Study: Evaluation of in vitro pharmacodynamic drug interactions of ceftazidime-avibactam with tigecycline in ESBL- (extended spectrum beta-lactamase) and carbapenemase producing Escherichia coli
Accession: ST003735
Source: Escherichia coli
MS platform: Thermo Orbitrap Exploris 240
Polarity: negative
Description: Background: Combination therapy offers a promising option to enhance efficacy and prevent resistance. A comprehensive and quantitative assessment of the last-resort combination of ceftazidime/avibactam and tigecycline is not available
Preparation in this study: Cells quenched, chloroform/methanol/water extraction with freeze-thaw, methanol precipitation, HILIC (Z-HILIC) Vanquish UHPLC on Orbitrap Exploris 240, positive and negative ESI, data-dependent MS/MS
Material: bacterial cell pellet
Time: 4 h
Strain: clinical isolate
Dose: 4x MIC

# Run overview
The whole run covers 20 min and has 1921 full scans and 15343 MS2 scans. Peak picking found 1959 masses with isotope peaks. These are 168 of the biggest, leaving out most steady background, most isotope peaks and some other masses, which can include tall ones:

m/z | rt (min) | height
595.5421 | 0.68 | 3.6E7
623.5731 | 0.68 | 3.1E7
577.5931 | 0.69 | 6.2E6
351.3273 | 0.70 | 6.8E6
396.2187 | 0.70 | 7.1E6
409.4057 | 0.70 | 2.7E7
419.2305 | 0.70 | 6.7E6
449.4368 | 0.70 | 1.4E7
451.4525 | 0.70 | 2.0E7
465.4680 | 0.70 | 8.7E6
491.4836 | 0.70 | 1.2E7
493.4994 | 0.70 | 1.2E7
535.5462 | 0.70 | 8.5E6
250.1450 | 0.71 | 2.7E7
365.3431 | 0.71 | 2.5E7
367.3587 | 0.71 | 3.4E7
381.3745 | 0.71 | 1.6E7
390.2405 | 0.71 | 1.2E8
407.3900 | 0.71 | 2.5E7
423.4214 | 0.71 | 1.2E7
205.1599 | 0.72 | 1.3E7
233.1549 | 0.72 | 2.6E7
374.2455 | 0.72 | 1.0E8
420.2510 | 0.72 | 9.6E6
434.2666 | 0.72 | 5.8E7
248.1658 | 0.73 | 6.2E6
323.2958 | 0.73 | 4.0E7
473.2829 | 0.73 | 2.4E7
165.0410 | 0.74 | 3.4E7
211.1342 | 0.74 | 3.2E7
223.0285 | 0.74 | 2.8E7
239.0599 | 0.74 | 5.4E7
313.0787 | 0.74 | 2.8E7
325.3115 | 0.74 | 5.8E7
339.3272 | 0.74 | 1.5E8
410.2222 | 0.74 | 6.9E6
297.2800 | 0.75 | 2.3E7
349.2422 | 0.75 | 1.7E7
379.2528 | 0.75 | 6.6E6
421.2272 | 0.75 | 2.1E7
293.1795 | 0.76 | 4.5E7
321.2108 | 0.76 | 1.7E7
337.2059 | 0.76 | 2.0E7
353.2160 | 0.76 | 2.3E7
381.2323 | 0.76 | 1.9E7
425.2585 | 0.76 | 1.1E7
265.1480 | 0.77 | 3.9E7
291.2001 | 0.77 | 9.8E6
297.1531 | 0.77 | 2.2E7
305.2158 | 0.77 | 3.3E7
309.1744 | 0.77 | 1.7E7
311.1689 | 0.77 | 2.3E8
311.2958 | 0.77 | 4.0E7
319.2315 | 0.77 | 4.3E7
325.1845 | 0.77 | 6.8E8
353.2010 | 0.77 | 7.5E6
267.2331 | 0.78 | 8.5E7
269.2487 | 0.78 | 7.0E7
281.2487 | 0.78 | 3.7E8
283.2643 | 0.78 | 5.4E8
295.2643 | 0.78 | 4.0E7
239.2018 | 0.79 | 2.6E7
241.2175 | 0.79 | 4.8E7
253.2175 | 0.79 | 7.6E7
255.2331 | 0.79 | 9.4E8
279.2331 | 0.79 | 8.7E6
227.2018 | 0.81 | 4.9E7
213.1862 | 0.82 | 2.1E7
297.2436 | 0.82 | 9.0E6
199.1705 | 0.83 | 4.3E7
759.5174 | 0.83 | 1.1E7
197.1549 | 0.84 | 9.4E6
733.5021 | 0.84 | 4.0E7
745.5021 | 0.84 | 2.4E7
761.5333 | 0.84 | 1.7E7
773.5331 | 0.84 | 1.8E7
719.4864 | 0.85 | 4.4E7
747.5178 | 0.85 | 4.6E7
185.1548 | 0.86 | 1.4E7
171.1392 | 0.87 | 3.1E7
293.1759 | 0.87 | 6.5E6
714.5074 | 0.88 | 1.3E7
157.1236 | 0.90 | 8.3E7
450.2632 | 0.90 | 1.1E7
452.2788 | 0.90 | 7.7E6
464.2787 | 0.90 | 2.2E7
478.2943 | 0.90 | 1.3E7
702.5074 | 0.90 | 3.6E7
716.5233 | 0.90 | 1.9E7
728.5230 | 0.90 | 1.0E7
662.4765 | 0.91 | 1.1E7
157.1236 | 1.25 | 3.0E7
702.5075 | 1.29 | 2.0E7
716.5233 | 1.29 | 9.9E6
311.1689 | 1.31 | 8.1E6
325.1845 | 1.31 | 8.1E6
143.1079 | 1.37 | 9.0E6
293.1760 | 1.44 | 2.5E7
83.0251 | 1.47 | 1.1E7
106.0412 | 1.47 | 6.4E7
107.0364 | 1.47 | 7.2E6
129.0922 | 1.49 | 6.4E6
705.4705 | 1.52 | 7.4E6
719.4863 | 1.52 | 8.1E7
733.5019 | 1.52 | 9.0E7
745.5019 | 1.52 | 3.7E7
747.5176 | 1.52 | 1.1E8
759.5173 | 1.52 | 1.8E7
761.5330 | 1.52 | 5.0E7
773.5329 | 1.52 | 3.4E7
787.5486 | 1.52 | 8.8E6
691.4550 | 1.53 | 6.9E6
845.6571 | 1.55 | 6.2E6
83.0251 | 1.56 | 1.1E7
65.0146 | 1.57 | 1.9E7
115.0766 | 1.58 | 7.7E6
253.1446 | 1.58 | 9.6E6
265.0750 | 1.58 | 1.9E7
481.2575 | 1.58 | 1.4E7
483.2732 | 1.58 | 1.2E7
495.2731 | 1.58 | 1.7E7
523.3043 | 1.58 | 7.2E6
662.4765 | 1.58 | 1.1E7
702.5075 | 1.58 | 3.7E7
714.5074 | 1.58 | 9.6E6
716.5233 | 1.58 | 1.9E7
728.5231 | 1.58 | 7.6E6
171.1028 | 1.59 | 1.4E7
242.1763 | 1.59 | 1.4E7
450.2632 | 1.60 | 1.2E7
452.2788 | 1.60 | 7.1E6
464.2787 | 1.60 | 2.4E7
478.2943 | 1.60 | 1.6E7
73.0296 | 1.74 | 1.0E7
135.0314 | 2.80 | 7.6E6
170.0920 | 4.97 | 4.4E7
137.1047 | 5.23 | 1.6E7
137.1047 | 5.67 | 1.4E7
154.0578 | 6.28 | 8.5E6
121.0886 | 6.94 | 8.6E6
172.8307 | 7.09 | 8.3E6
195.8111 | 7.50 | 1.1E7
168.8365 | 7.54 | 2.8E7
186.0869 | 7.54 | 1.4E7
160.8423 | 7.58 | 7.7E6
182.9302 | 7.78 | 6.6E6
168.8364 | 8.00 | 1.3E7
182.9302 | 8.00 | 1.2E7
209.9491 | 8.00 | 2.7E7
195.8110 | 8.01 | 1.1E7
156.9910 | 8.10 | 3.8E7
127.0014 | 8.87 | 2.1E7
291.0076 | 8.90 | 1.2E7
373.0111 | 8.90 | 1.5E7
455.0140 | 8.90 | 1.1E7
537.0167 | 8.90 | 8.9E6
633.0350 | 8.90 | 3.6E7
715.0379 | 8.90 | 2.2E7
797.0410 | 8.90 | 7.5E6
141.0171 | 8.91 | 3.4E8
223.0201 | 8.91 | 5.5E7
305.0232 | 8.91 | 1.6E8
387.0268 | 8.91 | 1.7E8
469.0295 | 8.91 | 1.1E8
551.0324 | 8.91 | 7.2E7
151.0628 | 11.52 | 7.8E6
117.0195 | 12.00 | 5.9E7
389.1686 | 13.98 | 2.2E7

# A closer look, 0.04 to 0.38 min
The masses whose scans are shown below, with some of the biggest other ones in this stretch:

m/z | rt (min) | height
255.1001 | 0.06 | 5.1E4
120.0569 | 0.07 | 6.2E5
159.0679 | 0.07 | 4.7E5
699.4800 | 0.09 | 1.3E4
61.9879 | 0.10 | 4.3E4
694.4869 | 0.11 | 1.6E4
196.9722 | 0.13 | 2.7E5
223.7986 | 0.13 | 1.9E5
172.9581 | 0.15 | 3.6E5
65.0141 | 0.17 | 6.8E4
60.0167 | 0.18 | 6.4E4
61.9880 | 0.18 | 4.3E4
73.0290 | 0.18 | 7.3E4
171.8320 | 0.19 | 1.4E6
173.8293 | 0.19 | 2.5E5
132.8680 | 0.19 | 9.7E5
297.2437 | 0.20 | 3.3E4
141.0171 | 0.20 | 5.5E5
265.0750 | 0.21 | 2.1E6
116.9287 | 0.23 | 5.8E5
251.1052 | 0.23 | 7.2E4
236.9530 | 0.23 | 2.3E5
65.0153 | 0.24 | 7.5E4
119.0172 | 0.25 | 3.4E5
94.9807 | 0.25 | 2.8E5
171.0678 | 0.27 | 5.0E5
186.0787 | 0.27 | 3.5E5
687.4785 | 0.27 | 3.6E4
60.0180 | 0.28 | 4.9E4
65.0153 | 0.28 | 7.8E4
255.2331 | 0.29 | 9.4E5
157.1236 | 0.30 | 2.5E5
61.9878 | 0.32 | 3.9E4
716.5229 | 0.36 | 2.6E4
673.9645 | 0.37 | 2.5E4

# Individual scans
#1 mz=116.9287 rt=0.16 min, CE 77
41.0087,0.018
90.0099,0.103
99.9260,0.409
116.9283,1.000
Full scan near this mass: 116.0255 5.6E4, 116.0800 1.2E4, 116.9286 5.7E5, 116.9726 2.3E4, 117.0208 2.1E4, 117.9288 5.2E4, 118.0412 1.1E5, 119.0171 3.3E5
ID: Reads as inorganic or metal-containing ion. (p = 0.65)

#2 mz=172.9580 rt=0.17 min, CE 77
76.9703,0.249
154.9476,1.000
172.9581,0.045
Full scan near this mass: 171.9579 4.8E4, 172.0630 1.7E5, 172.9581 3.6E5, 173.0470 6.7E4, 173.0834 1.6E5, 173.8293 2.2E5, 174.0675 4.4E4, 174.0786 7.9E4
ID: Reads as inorganic or metal-containing ion. (p = 0.65)

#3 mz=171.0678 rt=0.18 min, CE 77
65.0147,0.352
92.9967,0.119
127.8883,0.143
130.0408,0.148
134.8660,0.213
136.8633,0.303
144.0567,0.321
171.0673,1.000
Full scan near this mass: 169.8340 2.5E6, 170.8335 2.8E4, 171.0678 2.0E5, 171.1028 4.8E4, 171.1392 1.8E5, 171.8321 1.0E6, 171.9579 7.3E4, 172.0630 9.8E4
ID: Likely formula C9H8N4 ([M-H]-, ion C9H7N4-). A better scan would help confirm this. (p = 0.84) The spectrum may be mixed.
Peak assignments: 65.0147 = C3HN2- loss of C6H6N2; 130.0408 = C7H4N3- loss of C2H3N; 144.0567 = C8H6N3- loss of HCN; 171.0673 = C9H7N4- (precursor)
Candidates for C9H8N4 [M-H]-, with the chance of each: 0.12 C=C1CC(C)=NC(C#N)=C(C#N)N1; 0.05 5,6-dihydro-[1,2,4]triazolo[1,5-c]quinazoline, c1ccc2c(c1)NCn1ncnc1-2; 0.03 2-[1-(cyanomethyl)pyrrolidin-2-ylidene]propanedinitrile, N#CCN1CCCC1=C(C#N)C#N; 0.80 none of these

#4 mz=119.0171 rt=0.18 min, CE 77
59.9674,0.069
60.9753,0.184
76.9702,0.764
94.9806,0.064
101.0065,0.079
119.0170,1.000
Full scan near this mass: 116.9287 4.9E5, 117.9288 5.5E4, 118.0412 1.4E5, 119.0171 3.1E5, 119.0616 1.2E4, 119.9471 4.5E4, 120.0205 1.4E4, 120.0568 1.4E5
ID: Best ion formula, uncertain: C4H7O2S-. (p = 0.51). Class: Sulfonyls.
Peak assignments: 60.9753 = CHOS- loss of C3H6O; 76.9702 = CHO2S- loss of C3H6; 101.0065 = C4H5OS- loss of H2O; 119.0170 = C4H7O2S- (precursor)

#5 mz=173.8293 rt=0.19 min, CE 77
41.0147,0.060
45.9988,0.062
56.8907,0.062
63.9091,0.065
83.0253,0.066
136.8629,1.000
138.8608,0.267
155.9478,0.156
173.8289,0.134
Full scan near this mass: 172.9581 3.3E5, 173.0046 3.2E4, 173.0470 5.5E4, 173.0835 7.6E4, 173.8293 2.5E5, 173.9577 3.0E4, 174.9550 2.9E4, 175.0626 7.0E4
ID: Reads as inorganic or metal-containing ion. (p = 0.80)

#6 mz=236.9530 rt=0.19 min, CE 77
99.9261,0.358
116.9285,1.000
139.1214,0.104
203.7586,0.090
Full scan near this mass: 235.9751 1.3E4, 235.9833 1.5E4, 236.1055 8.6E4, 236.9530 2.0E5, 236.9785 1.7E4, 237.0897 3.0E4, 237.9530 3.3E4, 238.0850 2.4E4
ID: Reads as inorganic or metal-containing ion. (p = 0.65)

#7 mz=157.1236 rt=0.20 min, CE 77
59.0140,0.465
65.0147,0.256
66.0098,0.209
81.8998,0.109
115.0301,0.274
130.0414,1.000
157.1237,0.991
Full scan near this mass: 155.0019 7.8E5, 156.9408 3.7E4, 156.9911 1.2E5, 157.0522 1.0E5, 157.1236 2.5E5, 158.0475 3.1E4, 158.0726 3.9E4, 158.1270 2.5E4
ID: Likely formula C9H18O2 ([M-H]-, ion C9H17O2-). The spectrum may be mixed.

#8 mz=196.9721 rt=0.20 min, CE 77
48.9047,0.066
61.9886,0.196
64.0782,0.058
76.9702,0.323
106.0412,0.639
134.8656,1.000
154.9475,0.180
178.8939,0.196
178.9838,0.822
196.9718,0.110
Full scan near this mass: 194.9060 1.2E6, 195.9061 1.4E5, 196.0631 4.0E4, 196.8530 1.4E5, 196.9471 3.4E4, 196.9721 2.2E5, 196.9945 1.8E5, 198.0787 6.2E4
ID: Reads as inorganic or metal-containing ion. (p = 0.80) The spectrum may be mixed.

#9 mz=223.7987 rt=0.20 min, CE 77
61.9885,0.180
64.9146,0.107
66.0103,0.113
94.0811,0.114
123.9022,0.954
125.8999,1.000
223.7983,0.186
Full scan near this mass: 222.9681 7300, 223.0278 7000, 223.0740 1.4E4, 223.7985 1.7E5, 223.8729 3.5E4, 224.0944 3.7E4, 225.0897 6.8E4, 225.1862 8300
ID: Reads as inorganic or metal-containing ion. (p = 0.80)

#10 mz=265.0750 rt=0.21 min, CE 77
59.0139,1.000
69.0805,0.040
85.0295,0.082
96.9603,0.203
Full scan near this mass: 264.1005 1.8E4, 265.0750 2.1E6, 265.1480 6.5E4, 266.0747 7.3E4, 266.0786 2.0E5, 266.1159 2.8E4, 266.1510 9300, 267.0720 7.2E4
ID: The ion is C10H17O6S-. A better scan would help confirm this. (p = 0.92).
Peak assignments: 59.0139 = C2H3O2-; 85.0295 = C4H5O2- loss of C6H12O4S; 96.9603 = HO4S- loss of C10H16O2

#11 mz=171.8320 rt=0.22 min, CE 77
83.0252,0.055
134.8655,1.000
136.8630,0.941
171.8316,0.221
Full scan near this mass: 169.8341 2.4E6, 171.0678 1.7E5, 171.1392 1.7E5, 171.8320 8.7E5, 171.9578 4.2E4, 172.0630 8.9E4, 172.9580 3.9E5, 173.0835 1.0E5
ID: Reads as inorganic or metal-containing ion. A better scan would help confirm this. (p = 0.78)

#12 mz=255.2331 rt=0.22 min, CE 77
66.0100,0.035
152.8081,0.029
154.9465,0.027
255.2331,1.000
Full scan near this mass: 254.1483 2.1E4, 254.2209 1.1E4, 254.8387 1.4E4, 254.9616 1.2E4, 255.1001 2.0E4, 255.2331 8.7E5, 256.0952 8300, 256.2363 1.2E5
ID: Best ion formula, uncertain: C16H31O2-.

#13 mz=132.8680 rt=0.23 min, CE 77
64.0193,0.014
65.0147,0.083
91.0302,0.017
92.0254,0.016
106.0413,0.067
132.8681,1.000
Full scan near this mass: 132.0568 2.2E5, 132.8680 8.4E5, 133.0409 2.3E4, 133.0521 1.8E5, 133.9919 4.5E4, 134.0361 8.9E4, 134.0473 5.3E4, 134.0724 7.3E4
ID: Formula: undetermined. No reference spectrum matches.

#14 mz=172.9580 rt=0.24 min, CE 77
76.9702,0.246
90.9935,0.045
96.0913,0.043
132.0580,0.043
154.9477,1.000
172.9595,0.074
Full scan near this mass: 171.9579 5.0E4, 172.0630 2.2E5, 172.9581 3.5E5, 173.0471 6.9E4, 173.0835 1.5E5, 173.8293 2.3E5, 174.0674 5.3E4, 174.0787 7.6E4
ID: The ion is C2H5O5S2-. A better scan would help confirm this. (p = 0.91).
Peak assignments: 76.9702 = CHO2S- loss of CH4O3S; 154.9477 = C2H3O4S2- loss of H2O; 172.9595 = C2H5O5S2- (precursor)

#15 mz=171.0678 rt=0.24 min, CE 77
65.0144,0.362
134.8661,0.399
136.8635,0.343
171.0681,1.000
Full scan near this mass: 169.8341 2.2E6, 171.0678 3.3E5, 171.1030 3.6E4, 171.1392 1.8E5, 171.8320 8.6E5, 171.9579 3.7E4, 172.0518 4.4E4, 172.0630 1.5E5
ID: The ion is C9H7N4-. A better scan would help confirm this.

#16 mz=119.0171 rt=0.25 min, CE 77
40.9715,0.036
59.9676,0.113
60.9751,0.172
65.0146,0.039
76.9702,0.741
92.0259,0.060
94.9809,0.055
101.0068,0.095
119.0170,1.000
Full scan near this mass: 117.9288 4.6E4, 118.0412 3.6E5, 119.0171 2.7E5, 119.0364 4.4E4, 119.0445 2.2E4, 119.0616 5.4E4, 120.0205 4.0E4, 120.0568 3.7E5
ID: Best ion formula, uncertain: C4H7O2S-. (p = 0.51). Class: Sulfonyls.
Peak assignments: 60.9751 = CHOS- loss of C3H6O; 76.9702 = CHO2S- loss of C3H6; 101.0068 = C4H5OS- loss of H2O; 119.0170 = C4H7O2S- (precursor)

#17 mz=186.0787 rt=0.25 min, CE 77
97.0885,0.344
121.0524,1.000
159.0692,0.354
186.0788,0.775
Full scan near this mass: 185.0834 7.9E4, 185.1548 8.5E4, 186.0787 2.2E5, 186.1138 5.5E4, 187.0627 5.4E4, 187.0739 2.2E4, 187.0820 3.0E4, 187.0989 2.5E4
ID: Likely formula C9H9N5 ([M-H]-, ion C9H8N5-). (p = 0.88).
Peak assignments: 121.0524 = C5H5N4- loss of C4H3N; 186.0788 = C9H8N5- (precursor)
Candidates for C9H9N5 [M-H]-, with the chance of each: 0.15 Cc1cc(N)n2nc(C)c(C#N)c2n1; 0.06 2-(2,7-diamino-1H-benzimidazol-4-yl)acetonitrile, N#CCc1ccc(N)c2[nH]c(N)nc12; 0.05 2-(2,7-diamino-3H-benzimidazol-5-yl)acetonitrile, N#CCc1cc(N)c2nc(N)[nH]c2c1; 0.74 none of these

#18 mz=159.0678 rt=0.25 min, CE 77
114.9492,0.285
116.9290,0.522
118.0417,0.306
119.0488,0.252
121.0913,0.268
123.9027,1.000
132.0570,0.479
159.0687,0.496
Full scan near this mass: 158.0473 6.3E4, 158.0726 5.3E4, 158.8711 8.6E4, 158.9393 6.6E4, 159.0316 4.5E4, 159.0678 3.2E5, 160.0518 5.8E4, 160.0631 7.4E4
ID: Best ion formula, uncertain: C8H7N4-. Some main peaks are unassigned, so the spectrum may be mixed.

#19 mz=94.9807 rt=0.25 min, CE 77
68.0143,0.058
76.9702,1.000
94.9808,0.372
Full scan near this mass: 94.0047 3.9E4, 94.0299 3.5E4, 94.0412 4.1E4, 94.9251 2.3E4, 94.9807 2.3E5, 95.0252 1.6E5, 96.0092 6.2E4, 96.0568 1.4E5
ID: Likely formula CH4O3S ([M-H]-, ion CH3O3S-). A better scan would help confirm this. (p = 0.77).
Peak assignments: 76.9702 = CHO2S- loss of H2O; 94.9808 = CH3O3S- (precursor)
Candidates for CH4O3S [M-H]-, with the chance of each: 0.29 Methanesulfonic acid, CS(=O)(=O)O; 0.04 C=S(=O)(O)O; 0.67 none of these

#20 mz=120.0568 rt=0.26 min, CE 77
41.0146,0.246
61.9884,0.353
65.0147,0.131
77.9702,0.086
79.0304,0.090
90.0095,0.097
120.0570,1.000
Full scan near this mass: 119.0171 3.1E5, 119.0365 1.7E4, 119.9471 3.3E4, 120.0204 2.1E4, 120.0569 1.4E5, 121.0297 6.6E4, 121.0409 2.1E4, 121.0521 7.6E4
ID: The ion is C6H6N3-. (p = 0.97).
Peak assignments: 65.0147 = C3HN2- loss of C3H5N; 79.0304 = C4H3N2- loss of C2H3N; 90.0095 = C4N3- loss of C2H6; 120.0570 = C6H6N3- (precursor)

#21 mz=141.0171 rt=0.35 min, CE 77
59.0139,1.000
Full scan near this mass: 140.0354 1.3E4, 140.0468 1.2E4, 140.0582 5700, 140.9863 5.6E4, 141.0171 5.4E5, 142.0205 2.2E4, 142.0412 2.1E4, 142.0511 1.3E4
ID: Reads as salt cluster ion (C4H6O4Na-). A better scan would help confirm this. (p = 0.95)

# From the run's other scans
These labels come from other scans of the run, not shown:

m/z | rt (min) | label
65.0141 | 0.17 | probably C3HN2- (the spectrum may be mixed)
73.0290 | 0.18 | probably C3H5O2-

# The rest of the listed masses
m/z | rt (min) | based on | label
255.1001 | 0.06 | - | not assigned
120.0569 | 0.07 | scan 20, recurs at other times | C6H6N3- (perhaps background, or a peak's tail)
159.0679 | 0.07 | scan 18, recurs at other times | tentatively C8H7N4- (the spectrum may be mixed) (perhaps background, or a peak's tail)
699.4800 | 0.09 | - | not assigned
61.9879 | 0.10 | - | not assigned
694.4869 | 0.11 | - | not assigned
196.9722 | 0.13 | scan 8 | probably an inorganic or metal-containing ion
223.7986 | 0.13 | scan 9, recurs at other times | probably an inorganic or metal-containing ion (perhaps background, or a peak's tail)
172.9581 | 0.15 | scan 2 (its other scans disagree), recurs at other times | probably an inorganic or metal-containing ion (perhaps background, or a peak's tail)
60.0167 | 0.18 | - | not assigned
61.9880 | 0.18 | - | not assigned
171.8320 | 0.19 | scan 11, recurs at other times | probably an inorganic or metal-containing ion (perhaps background, or a peak's tail)
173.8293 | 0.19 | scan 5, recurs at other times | probably an inorganic or metal-containing ion (perhaps background, or a peak's tail)
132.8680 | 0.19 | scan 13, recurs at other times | not assigned (perhaps background, or a peak's tail)
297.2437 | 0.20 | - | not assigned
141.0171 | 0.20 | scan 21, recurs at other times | probably a salt cluster ion (perhaps background, or a peak's tail)
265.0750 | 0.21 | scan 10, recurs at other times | probably C10H17O6S- (perhaps background, or a peak's tail)
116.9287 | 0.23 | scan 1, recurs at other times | probably an inorganic or metal-containing ion (perhaps background, or a peak's tail)
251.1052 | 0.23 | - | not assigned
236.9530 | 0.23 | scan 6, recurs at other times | probably an inorganic or metal-containing ion (perhaps background, or a peak's tail)
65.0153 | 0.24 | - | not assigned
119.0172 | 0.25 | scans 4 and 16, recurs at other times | tentatively C4H7O2S- (perhaps background, or a peak's tail)
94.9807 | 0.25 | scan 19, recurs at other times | probably CH4O3S [M-H]- (perhaps background, or a peak's tail)
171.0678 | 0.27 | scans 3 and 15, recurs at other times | probably C9H8N4 [M-H]- (the spectrum may be mixed) (perhaps background, or a peak's tail)
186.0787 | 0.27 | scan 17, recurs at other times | probably C9H9N5 [M-H]- (perhaps background, or a peak's tail)
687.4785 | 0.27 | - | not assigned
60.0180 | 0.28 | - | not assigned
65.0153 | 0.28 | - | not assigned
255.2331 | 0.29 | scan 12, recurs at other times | tentatively C16H31O2- (perhaps background, or a peak's tail)
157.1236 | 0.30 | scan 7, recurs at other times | probably C9H18O2 [M-H]- (the spectrum may be mixed) (perhaps background, or a peak's tail)
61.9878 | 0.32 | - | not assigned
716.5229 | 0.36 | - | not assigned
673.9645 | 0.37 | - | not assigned